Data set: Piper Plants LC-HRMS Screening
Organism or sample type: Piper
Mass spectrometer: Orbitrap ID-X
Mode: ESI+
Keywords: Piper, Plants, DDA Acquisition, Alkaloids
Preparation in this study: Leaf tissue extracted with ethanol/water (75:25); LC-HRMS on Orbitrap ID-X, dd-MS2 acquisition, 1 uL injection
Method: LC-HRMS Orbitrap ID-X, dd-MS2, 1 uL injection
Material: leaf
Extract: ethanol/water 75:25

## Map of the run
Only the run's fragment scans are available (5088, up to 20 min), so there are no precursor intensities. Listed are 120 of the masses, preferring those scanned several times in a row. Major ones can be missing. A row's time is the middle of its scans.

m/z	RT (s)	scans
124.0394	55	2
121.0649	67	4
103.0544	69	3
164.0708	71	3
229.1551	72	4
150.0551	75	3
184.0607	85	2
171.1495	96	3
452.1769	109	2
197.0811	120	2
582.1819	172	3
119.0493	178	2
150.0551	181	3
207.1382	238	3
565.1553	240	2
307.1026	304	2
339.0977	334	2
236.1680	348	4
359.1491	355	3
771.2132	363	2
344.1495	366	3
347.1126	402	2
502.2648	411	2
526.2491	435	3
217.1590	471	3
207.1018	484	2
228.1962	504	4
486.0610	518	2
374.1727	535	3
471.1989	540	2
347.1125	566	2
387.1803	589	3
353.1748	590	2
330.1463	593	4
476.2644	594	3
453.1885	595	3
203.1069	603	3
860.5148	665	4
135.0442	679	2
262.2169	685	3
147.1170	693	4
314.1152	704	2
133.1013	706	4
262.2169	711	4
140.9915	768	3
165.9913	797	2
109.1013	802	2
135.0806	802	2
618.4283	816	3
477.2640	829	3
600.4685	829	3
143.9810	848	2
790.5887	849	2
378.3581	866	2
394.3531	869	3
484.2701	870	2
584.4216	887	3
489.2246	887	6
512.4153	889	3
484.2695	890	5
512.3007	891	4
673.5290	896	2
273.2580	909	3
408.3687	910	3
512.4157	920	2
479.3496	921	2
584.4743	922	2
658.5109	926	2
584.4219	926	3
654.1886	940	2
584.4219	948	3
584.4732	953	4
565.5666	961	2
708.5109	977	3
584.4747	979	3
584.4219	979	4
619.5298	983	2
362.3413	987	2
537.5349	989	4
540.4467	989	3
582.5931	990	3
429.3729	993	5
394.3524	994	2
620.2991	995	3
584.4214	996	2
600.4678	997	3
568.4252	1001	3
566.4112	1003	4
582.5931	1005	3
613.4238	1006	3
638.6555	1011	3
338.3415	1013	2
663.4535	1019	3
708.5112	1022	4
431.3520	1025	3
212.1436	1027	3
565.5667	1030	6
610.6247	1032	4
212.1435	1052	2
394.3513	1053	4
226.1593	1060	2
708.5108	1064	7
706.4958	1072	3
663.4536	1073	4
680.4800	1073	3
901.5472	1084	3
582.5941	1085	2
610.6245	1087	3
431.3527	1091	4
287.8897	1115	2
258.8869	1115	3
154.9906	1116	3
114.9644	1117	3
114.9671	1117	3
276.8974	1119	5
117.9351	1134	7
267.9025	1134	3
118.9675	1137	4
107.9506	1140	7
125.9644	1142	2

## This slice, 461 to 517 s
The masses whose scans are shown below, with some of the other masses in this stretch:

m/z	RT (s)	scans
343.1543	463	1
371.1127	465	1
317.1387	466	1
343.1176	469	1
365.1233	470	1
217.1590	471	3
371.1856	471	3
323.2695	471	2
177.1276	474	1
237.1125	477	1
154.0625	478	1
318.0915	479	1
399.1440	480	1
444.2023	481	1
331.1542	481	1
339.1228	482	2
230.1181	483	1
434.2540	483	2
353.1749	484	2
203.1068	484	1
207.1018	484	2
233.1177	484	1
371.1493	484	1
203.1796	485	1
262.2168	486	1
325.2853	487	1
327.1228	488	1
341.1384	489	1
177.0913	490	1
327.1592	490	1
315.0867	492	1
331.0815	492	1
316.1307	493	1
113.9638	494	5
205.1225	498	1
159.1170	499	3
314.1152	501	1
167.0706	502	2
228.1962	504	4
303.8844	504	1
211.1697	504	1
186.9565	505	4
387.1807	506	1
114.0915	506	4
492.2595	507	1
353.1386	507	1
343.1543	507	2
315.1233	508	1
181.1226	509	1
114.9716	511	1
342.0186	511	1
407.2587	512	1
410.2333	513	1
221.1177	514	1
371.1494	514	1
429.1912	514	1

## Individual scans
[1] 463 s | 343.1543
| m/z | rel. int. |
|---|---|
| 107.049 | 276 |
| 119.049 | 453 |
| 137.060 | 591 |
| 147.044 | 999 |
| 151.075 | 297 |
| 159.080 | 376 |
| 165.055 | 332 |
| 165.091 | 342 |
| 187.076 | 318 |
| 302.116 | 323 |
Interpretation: The ion is C20H23O5+.
Annotated peaks:
  107.049 = C7H7O+
  119.049 = C8H7O+
  137.060 = C8H9O2+
  147.044 = C9H7O2+
  151.075 = C9H11O2+
  159.080 = C11H11O+
  165.055 = C9H9O3+
  165.091 = C10H13O2+
  187.076 = C12H11O2+

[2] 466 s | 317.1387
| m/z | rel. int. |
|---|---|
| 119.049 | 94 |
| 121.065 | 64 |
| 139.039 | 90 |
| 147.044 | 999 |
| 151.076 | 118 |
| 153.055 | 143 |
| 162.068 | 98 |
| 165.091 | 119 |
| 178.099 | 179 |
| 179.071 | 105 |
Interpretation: C18H21O5+; most likely C18H20O5 as [M+H]+. No structure assigned.
Candidates for C18H20O5 [M+H]+, with the chance of each:
  COc1ccc(C2Oc3cccc(OC)c3OC2C)cc1OC (0.15)
  COC1=CC(=O)C2C(C)C(c3ccc(OC)c(OC)c3)C2C1=O (0.07)
  COc1ccc(C2OC3=CC(=O)C(O)=CC3(C)C2C)cc1OC (0.05)
  COc1cc2c(cc1O)C(C)C(c1ccc(OC)c(OC)c1)O2 (0.05)
  something else (0.68)
Annotated peaks:
  119.049 = C8H7O+
  121.065 = C8H9O+
  139.039 = C7H7O3+
  147.044 = C9H7O2+
  151.076 = C9H11O2+
  153.055 = C8H9O3+
  165.091 = C10H13O2+
  178.099 = C11H14O2+•
  179.071 = C10H11O3+

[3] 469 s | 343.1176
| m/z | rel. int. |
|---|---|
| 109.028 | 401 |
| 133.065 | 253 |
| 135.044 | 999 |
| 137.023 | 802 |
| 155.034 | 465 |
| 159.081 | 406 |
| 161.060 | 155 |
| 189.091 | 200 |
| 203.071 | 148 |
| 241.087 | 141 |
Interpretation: The ion is C19H19O6+.
Annotated peaks:
  109.028 = C6H5O2+
  133.065 = C9H9O+
  135.044 = C8H7O2+
  137.023 = C7H5O3+
  155.034 = C7H7O4+
  159.081 = C11H11O+
  161.060 = C10H9O2+
  189.091 = C12H13O2+
  203.071 = C12H11O3+
  241.087 = C15H13O3+

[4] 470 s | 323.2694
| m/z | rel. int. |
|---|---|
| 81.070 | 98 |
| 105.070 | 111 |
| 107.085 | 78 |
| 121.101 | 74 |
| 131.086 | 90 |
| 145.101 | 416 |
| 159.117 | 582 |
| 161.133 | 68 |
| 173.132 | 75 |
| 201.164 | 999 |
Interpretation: By mass alone: 173.132 C13H17+, 159.117 C12H15+, 145.101 C11H13+, 131.086 C10H11+, 121.101 C9H13+, 107.085 C8H11+, 105.070 C8H9+, 81.070 C6H9+. Candidate ion formulas, none certain: C19H35N2O2+ 0.30.

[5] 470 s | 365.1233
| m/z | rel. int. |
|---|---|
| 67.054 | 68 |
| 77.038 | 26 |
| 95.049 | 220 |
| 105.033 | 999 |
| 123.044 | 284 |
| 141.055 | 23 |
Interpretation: The ion is C18H21O8+. Class: Benzene and substituted derivatives.
Annotated peaks:
  67.054 = C5H7+
  95.049 = C6H7O+
  105.033 = C7H5O+
  123.044 = C7H7O2+

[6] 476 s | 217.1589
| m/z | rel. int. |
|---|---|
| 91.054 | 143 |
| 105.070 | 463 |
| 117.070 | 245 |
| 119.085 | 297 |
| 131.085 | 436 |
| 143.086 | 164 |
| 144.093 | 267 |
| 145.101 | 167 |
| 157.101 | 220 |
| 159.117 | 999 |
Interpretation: The ion is C15H21O+.
Annotated peaks:
  91.054 = C7H7+
  105.070 = C8H9+
  117.070 = C9H9+
  119.085 = C9H11+ (loss of C6H10O)
  131.085 = C10H11+ (loss of C5H10O)
  143.086 = C11H11+ (loss of C4H10O)
  144.093 = C11H12+•
  145.101 = C11H13+ (loss of C4H8O)
  157.101 = C12H13+ (loss of C3H8O)
  159.117 = C12H15+ (loss of C3H6O)

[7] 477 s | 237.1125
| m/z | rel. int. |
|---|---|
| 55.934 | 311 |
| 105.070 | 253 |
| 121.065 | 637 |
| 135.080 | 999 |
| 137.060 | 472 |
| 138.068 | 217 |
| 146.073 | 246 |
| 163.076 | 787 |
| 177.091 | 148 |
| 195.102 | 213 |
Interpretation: The ion is C13H17O4+.
Annotated peaks:
  105.070 = C8H9+
  121.065 = C8H9O+
  135.080 = C9H11O+
  137.060 = C8H9O2+
  138.068 = C8H10O2+•
  146.073 = C10H10O+•
  163.076 = C10H11O2+ (loss of C3H6O2)
  177.091 = C11H13O2+ (loss of C2H4O2)
  195.102 = C11H15O3+ (loss of C2H2O)

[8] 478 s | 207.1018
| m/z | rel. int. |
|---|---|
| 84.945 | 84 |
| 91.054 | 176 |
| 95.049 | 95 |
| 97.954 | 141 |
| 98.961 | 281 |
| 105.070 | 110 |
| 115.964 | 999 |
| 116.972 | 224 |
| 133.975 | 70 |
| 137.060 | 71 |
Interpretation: The ion is C12H15O3+. Another ion of the same compound would help confirm this. Some main peaks are unassigned, so the spectrum may be mixed.

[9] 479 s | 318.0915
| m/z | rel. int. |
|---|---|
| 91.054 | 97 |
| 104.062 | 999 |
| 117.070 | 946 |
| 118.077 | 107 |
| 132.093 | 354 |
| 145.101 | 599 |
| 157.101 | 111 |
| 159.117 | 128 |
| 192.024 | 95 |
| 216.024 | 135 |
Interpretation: By mass alone: 159.117 C12H15+, 157.101 C12H13+, 145.101 C11H13+, 117.070 C9H9+, 91.054 C7H7+. Candidate ion formulas, none certain: C15H16N3O3S+ 0.24.

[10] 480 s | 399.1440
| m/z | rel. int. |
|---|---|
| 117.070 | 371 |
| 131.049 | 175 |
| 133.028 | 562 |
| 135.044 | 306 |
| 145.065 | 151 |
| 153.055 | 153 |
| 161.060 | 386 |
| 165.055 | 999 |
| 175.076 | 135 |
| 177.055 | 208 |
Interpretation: The ion is C22H23O7+.
Annotated peaks:
  117.070 = C9H9+
  131.049 = C9H7O+
  133.028 = C8H5O2+
  135.044 = C8H7O2+
  145.065 = C10H9O+
  153.055 = C8H9O3+
  161.060 = C10H9O2+
  165.055 = C9H9O3+
  175.076 = C11H11O2+
  177.055 = C10H9O3+

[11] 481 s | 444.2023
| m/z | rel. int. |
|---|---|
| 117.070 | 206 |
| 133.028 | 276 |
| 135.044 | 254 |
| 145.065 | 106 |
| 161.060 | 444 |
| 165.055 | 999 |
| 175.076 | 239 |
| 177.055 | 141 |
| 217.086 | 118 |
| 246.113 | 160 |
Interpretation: Tentative composition C24H30NO7+. Another ion of the same compound would help confirm this.
Annotated peaks:
  117.070 = C9H9+
  133.028 = C8H5O2+
  135.044 = C8H7O2+
  145.065 = C10H9O+
  161.060 = C10H9O2+
  165.055 = C9H9O3+
  175.076 = C11H11O2+
  177.055 = C10H9O3+
  217.086 = C13H13O3+

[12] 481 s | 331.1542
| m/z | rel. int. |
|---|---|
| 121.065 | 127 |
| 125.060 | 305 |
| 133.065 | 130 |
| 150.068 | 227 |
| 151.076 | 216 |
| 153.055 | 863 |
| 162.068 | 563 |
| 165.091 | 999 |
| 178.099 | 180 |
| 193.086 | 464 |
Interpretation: The ion is C19H23O5+.
Annotated peaks:
  121.065 = C8H9O+
  125.060 = C7H9O2+
  133.065 = C9H9O+
  150.068 = C9H10O2+•
  151.076 = C9H11O2+
  153.055 = C8H9O3+
  162.068 = C10H10O2+•
  165.091 = C10H13O2+
  178.099 = C11H14O2+•
  193.086 = C11H13O3+

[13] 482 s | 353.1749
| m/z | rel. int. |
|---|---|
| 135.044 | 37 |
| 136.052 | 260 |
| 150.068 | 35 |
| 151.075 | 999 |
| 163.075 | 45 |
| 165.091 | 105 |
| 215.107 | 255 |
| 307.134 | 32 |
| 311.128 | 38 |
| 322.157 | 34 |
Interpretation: The ion is C22H25O4+.
Annotated peaks:
  136.052 = C8H8O2+•
  151.075 = C9H11O2+
  163.075 = C10H11O2+
  165.091 = C10H13O2+
  215.107 = C14H15O2+

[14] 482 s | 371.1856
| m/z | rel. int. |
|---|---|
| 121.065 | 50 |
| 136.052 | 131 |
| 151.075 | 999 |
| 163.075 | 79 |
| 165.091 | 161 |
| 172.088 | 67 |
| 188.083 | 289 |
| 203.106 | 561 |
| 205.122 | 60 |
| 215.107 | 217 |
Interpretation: The ion is C22H27O5+.
Annotated peaks:
  121.065 = C8H9O+
  136.052 = C8H8O2+•
  151.075 = C9H11O2+
  163.075 = C10H11O2+
  165.091 = C10H13O2+
  188.083 = C12H12O2+•
  203.106 = C13H15O2+
  205.122 = C13H17O2+
  215.107 = C14H15O2+

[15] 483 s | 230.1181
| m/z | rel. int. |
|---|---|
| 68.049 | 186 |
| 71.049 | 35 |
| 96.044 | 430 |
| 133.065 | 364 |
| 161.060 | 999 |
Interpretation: C14H16NO2+; most likely C14H15NO2 as [M+H]+. No structure assigned. Class: Cinnamic acids and derivatives.
Candidates for C14H15NO2 [M+H]+, with the chance of each:
  COc1ccc(C=CC(=O)N2CC=CC2)cc1 (in silico) (0.10)
  something else (0.90)
Annotated peaks:
  68.049 = C4H6N+
  96.044 = C5H6NO+
  133.065 = C9H9O+ (loss of C5H7NO)
  161.060 = C10H9O2+ (loss of C4H7N)

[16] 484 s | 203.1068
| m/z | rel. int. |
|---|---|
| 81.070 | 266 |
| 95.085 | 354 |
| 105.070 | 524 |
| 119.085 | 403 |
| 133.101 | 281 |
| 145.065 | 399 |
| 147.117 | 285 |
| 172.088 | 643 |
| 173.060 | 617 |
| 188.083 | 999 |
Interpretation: The ion is C13H15O2+.
Annotated peaks:
  81.070 = C6H9+
  95.085 = C7H11+
  105.070 = C8H9+ (loss of C5H6O2)
  119.085 = C9H11+ (loss of C4H4O2)
  133.101 = C10H13+ (loss of C3H2O2)
  145.065 = C10H9O+ (loss of C3H6O)
  147.117 = C11H15+ (loss of C2O2)
  172.088 = C12H12O+•
  173.060 = C11H9O2+ (loss of C2H6)
  188.083 = C12H12O2+•

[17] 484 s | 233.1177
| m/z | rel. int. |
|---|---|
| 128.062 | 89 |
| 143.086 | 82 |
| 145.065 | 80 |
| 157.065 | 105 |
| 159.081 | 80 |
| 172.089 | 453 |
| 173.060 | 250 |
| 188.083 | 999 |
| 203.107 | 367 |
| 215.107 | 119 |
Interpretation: The ion is C14H17O3+. Class: Naphthalenes.
Annotated peaks:
  143.086 = C11H11+ (loss of C3H6O3)
  145.065 = C10H9O+ (loss of C4H8O2)
  157.065 = C11H9O+ (loss of C3H8O2)
  159.081 = C11H11O+ (loss of C3H6O2)
  172.089 = C12H12O+•
  173.060 = C11H9O2+ (loss of C3H8O)
  188.083 = C12H12O2+•
  203.107 = C13H15O2+ (loss of CH2O)
  215.107 = C14H15O2+ (loss of H2O)

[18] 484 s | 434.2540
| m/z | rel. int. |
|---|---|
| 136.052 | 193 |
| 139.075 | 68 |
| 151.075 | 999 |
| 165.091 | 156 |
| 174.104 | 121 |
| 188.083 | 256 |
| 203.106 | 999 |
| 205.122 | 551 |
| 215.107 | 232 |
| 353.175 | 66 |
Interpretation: C24H36NO6+; most likely C24H32O6 as [M+NH4]+. No structure assigned.
Annotated peaks:
  136.052 = C8H8O2+•
  139.075 = C8H11O2+
  151.075 = C9H11O2+
  165.091 = C10H13O2+
  174.104 = C12H14O+•
  188.083 = C12H12O2+•
  203.106 = C13H15O2+
  205.122 = C13H17O2+
  215.107 = C14H15O2+
  353.175 = C22H25O4+

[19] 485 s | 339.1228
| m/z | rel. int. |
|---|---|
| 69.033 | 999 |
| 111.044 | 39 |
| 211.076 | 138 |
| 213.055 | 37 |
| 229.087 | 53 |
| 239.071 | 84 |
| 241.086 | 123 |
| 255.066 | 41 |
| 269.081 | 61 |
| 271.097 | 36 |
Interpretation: C20H19O5+; most likely C20H18O5 as [M+H]+. No structure assigned.
Annotated peaks:
  69.033 = C4H5O+
  211.076 = C14H11O2+
  239.071 = C15H11O3+
  241.086 = C15H13O3+ (loss of C5H6O2)
  255.066 = C15H11O4+ (loss of C5H8O)
  269.081 = C16H13O4+ (loss of C4H6O)

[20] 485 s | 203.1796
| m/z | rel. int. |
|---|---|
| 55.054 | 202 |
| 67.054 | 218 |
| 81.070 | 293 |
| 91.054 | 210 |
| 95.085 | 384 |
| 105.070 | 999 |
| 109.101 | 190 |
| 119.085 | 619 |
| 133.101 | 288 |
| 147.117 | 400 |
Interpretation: The ion is C15H23+.
Annotated peaks:
  55.054 = C4H7+
  67.054 = C5H7+
  81.070 = C6H9+
  91.054 = C7H7+
  95.085 = C7H11+
  105.070 = C8H9+ (loss of C7H14)
  109.101 = C8H13+ (loss of C7H10)
  119.085 = C9H11+ (loss of C6H12)
  133.101 = C10H13+ (loss of C5H10)
  147.117 = C11H15+ (loss of C4H8)

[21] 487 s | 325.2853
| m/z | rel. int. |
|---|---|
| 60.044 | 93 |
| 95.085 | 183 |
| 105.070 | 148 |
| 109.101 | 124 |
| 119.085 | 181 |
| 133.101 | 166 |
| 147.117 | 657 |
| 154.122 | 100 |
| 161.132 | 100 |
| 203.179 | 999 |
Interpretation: By mass alone: 161.132 C12H17+, 154.122 C9H16NO+, 147.117 C11H15+, 133.101 C10H13+, 119.085 C9H11+, 109.101 C8H13+, 105.070 C8H9+, 95.085 C7H11+, 60.044 C2H6NO+. Candidate ion formulas, none certain: C19H37N2O2+ 0.49.

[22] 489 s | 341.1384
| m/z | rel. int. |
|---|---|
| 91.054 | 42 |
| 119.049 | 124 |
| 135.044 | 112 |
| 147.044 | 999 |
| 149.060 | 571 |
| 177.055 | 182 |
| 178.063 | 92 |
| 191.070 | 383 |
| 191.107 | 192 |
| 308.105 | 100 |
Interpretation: The ion is C20H21O5+.
Annotated peaks:
  91.054 = C7H7+
  119.049 = C8H7O+
  135.044 = C8H7O2+
  147.044 = C9H7O2+
  149.060 = C9H9O2+
  177.055 = C10H9O3+
  191.070 = C11H11O3+
  191.107 = C12H15O2+
  308.105 = C19H16O4+•

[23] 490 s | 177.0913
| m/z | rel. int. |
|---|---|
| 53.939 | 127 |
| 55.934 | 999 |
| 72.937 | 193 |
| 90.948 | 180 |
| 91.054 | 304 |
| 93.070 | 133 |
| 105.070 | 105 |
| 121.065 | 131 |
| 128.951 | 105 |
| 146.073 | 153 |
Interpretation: The ion is C11H13O2+. This scan alone may not settle the call. Some main peaks are unassigned, so the spectrum may be mixed.

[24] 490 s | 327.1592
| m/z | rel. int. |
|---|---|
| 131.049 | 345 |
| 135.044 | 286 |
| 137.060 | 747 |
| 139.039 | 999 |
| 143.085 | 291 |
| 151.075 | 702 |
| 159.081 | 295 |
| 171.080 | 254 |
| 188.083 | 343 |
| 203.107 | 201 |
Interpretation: The ion is C20H23O4+.
Annotated peaks:
  131.049 = C9H7O+
  135.044 = C8H7O2+
  137.060 = C8H9O2+
  139.039 = C7H7O3+
  143.085 = C11H11+
  151.075 = C9H11O2+
  159.081 = C11H11O+
  171.080 = C12H11O+
  188.083 = C12H12O2+•
  203.107 = C13H15O2+

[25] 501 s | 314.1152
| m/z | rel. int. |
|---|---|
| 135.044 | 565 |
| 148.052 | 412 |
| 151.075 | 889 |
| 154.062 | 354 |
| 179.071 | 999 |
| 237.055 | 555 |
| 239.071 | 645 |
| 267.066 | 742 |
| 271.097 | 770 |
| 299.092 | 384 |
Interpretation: Candidate ion formulas, none certain: C14H21NO5P+ 0.68. The first would be C14H20NO5P as [M+H]+. If C14H21NO5P+: fragment formulas: 154.062 C4H13NO3P+, 151.075 C9H11O2+, 135.044 C8H7O2+.

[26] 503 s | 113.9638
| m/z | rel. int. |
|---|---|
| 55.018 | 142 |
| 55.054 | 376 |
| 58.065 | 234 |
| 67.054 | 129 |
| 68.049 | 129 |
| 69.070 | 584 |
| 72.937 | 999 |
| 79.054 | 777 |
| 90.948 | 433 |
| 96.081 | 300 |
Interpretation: Not annotated.

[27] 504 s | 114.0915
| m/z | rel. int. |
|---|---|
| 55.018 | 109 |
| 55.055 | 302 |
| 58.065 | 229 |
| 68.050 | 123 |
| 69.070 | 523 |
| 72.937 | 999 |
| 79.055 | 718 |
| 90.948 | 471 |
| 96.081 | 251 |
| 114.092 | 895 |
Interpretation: C6H12NO+; most likely C6H11NO as [M+H]+. No structure assigned.
Candidates, with the chance of each:
  Caprolactam, OC1=NCCCCC1 as [M+H]+ (0.12)
  Aminocaproic acid, NCCCCCC(=O)O as [M+H-H2O]+ (0.04)
  Leucine, CC(C)CC(N)C(=O)O as [M+H-H2O]+ (0.04)
  3-iminohexan-2-one, CCCC(=N)C(C)=O as [M+H]+ (0.03)
  something else (0.77)
Annotated peaks:
  55.018 = C3H3O+ (loss of C3H9N)
  55.055 = C4H7+ (loss of C2H5NO)
  58.065 = C3H8N+ (loss of C3H4O)
  68.050 = C4H6N+ (loss of C2H6O)
  69.070 = C5H9+ (loss of CH3NO)
  79.055 = C6H7+ (loss of H2O + NH3)
  96.081 = C6H10N+ (loss of H2O)
  114.092 = precursor

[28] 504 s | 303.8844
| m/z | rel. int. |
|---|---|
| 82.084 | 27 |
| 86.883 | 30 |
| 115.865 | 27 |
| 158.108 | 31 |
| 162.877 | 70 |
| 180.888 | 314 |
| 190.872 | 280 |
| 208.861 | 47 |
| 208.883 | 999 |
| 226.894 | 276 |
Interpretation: Reads as inorganic or metal-containing ion.

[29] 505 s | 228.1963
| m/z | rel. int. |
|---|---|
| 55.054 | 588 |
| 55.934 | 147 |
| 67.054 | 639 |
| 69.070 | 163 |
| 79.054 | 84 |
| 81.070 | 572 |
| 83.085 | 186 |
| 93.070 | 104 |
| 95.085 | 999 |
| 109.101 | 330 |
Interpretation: The ion is C13H26NO2+.
Annotated peaks:
  55.054 = C4H7+
  67.054 = C5H7+
  69.070 = C5H9+
  79.054 = C6H7+
  81.070 = C6H9+
  83.085 = C6H11+
  93.070 = C7H9+
  95.085 = C7H11+
  109.101 = C8H13+

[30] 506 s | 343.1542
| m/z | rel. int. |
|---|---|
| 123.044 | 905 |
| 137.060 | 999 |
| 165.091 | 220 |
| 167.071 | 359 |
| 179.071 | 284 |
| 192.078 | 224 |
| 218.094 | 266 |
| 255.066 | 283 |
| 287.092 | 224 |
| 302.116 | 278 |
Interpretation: The ion is C20H23O5+.
Annotated peaks:
  123.044 = C7H7O2+
  137.060 = C8H9O2+
  165.091 = C10H13O2+
  167.071 = C9H11O3+
  179.071 = C10H11O3+
  192.078 = C11H12O3+•
  218.094 = C13H14O3+•
  255.066 = C15H11O4+ (loss of C5H12O)
  287.092 = C16H15O5+ (loss of C4H8)
  302.116 = C17H18O5+•

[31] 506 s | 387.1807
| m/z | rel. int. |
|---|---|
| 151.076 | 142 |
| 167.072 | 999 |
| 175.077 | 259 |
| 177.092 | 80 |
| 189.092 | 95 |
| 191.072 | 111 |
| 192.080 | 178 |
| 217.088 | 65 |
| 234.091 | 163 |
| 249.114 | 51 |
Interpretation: The ion is C22H27O6+. This scan alone may not settle the call.

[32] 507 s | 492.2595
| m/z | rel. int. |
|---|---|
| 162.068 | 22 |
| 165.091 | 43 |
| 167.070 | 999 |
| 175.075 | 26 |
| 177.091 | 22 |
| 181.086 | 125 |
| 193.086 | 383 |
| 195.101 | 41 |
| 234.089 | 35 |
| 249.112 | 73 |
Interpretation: Tentative composition C26H38NO8+.
Annotated peaks:
  165.091 = C10H13O2+
  167.070 = C9H11O3+
  181.086 = C10H13O3+
  193.086 = C11H13O3+
  195.101 = C11H15O3+
  249.112 = C14H17O4+

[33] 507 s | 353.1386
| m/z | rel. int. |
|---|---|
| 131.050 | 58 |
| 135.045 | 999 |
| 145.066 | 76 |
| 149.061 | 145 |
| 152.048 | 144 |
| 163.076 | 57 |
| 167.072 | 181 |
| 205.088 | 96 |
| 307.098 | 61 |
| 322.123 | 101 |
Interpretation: The ion is C21H21O5+.
Annotated peaks:
  131.050 = C9H7O+
  135.045 = C8H7O2+
  152.048 = C8H8O3+•
  163.076 = C10H11O2+

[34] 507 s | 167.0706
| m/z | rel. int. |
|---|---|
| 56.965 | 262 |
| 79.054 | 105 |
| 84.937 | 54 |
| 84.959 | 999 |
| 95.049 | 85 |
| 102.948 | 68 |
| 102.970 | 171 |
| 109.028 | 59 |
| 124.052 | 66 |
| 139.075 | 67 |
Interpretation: Probably not a sample metabolite as such: calcium adduct ion, CaC3H15N2O3+.

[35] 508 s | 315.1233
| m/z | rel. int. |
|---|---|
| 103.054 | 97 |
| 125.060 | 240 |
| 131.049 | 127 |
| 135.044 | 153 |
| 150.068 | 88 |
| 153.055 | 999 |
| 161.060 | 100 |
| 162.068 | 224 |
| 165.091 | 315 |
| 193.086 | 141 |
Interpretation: C18H19O5+; most likely C18H18O5 as [M+H]+. No structure assigned.
Candidates for C18H18O5 [M+H]+, with the chance of each:
  COc1cc2c(cc1OC)C(C)C(c1ccc3c(c1)OCO3)O2 (in silico) (0.14)
  COC1=CC2(C)C(=CC1=O)OC(c1ccc3c(c1)OCO3)C2C (0.04)
  COC1=CC(=O)C2(C)C(C1=O)C(C)C2c1ccc2c(c1)OCO2 (0.04)
  something else (0.78)
Annotated peaks:
  103.054 = C8H7+
  125.060 = C7H9O2+
  131.049 = C9H7O+
  135.044 = C8H7O2+
  153.055 = C8H9O3+
  161.060 = C10H9O2+
  162.068 = C10H10O2+•
  165.091 = C10H13O2+
  193.086 = C11H13O3+

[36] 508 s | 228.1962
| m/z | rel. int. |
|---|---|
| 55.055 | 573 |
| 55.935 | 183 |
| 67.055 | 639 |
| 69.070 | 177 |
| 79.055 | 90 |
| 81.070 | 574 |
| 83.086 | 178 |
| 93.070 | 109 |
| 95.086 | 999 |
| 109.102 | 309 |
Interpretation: The ion is C13H26NO2+.
Annotated peaks:
  55.055 = C4H7+
  67.055 = C5H7+
  69.070 = C5H9+
  79.055 = C6H7+
  81.070 = C6H9+
  83.086 = C6H11+
  93.070 = C7H9+
  95.086 = C7H11+
  109.102 = C8H13+

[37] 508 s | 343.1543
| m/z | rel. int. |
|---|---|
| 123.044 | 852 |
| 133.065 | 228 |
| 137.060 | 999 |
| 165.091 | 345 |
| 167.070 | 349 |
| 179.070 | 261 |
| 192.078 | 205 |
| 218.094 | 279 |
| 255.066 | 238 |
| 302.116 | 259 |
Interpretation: The ion is C20H23O5+.
Annotated peaks:
  123.044 = C7H7O2+
  133.065 = C9H9O+
  137.060 = C8H9O2+
  165.091 = C10H13O2+
  167.070 = C9H11O3+
  179.070 = C10H11O3+
  192.078 = C11H12O3+•
  218.094 = C13H14O3+•
  255.066 = C15H11O4+ (loss of C5H12O)

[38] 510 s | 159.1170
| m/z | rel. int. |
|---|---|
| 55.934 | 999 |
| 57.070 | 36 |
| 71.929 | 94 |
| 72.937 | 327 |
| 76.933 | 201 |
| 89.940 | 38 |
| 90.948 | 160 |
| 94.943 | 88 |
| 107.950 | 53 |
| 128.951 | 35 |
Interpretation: The ion is C12H15+. Possibly formed in the source. Some main peaks are unassigned, so the spectrum may be mixed.

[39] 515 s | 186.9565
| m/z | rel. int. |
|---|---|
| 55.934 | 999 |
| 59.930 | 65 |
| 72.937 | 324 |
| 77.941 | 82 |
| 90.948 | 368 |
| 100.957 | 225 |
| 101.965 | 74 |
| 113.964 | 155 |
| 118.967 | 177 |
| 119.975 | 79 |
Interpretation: Reads as inorganic or metal-containing ion.

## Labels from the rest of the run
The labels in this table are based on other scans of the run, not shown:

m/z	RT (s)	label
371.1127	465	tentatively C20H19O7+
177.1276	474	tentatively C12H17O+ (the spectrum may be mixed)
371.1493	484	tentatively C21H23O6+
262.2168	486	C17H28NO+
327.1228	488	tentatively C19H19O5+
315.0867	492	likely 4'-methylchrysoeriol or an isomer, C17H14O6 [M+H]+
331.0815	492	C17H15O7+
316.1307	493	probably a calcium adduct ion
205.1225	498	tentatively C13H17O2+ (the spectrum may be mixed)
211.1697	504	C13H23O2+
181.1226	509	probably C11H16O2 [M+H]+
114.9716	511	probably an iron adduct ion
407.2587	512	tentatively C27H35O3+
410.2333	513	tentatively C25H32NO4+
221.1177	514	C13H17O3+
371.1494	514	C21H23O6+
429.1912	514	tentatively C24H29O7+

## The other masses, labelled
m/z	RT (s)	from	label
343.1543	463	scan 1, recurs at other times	C20H23O5+ (perhaps background, or a peak's tail)
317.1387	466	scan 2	probably C18H20O5 [M+H]+
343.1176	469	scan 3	C19H19O6+
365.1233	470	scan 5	C18H21O8+
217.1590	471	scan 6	C15H21O+
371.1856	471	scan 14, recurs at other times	C22H27O5+ (perhaps background, or a peak's tail)
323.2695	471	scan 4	not assigned
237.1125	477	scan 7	C13H17O4+
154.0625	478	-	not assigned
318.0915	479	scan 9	not assigned
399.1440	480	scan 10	C22H23O7+
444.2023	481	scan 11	tentatively C24H30NO7+
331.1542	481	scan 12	C19H23O5+
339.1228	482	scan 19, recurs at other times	probably C20H18O5 [M+H]+ (perhaps background, or a peak's tail)
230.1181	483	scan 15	probably C14H15NO2 [M+H]+
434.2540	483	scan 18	probably C24H32O6 [M+NH4]+
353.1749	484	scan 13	C22H25O4+
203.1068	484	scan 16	C13H15O2+
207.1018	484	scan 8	probably C12H15O3+ (the spectrum may be mixed)
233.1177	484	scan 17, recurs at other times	C14H17O3+ (perhaps background, or a peak's tail)
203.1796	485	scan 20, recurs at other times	C15H23+ (perhaps background, or a peak's tail)
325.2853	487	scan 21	not assigned
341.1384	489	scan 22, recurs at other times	C20H21O5+ (perhaps background, or a peak's tail)
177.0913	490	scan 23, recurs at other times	probably C11H13O2+ (the spectrum may be mixed) (perhaps background, or a peak's tail)
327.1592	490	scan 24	C20H23O4+
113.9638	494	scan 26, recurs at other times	not assigned (perhaps background, or a peak's tail)
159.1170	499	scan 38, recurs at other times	probably C12H15+ (the spectrum may be mixed) (perhaps background, or a peak's tail)
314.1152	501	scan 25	not assigned
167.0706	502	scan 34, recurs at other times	probably a calcium adduct ion (perhaps background, or a peak's tail)
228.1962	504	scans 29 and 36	C13H26NO2+
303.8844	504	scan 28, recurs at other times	probably an inorganic or metal-containing ion (perhaps background, or a peak's tail)
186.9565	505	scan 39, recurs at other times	probably an inorganic or metal-containing ion (perhaps background, or a peak's tail)
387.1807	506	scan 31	probably C22H27O6+
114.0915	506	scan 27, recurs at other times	probably C6H11NO [M+H]+ (perhaps background, or a peak's tail)
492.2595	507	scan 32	tentatively C26H38NO8+
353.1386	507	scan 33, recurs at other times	C21H21O5+ (perhaps background, or a peak's tail)
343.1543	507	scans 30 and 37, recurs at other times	C20H23O5+ (perhaps background, or a peak's tail)
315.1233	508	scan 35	probably C18H18O5 [M+H]+
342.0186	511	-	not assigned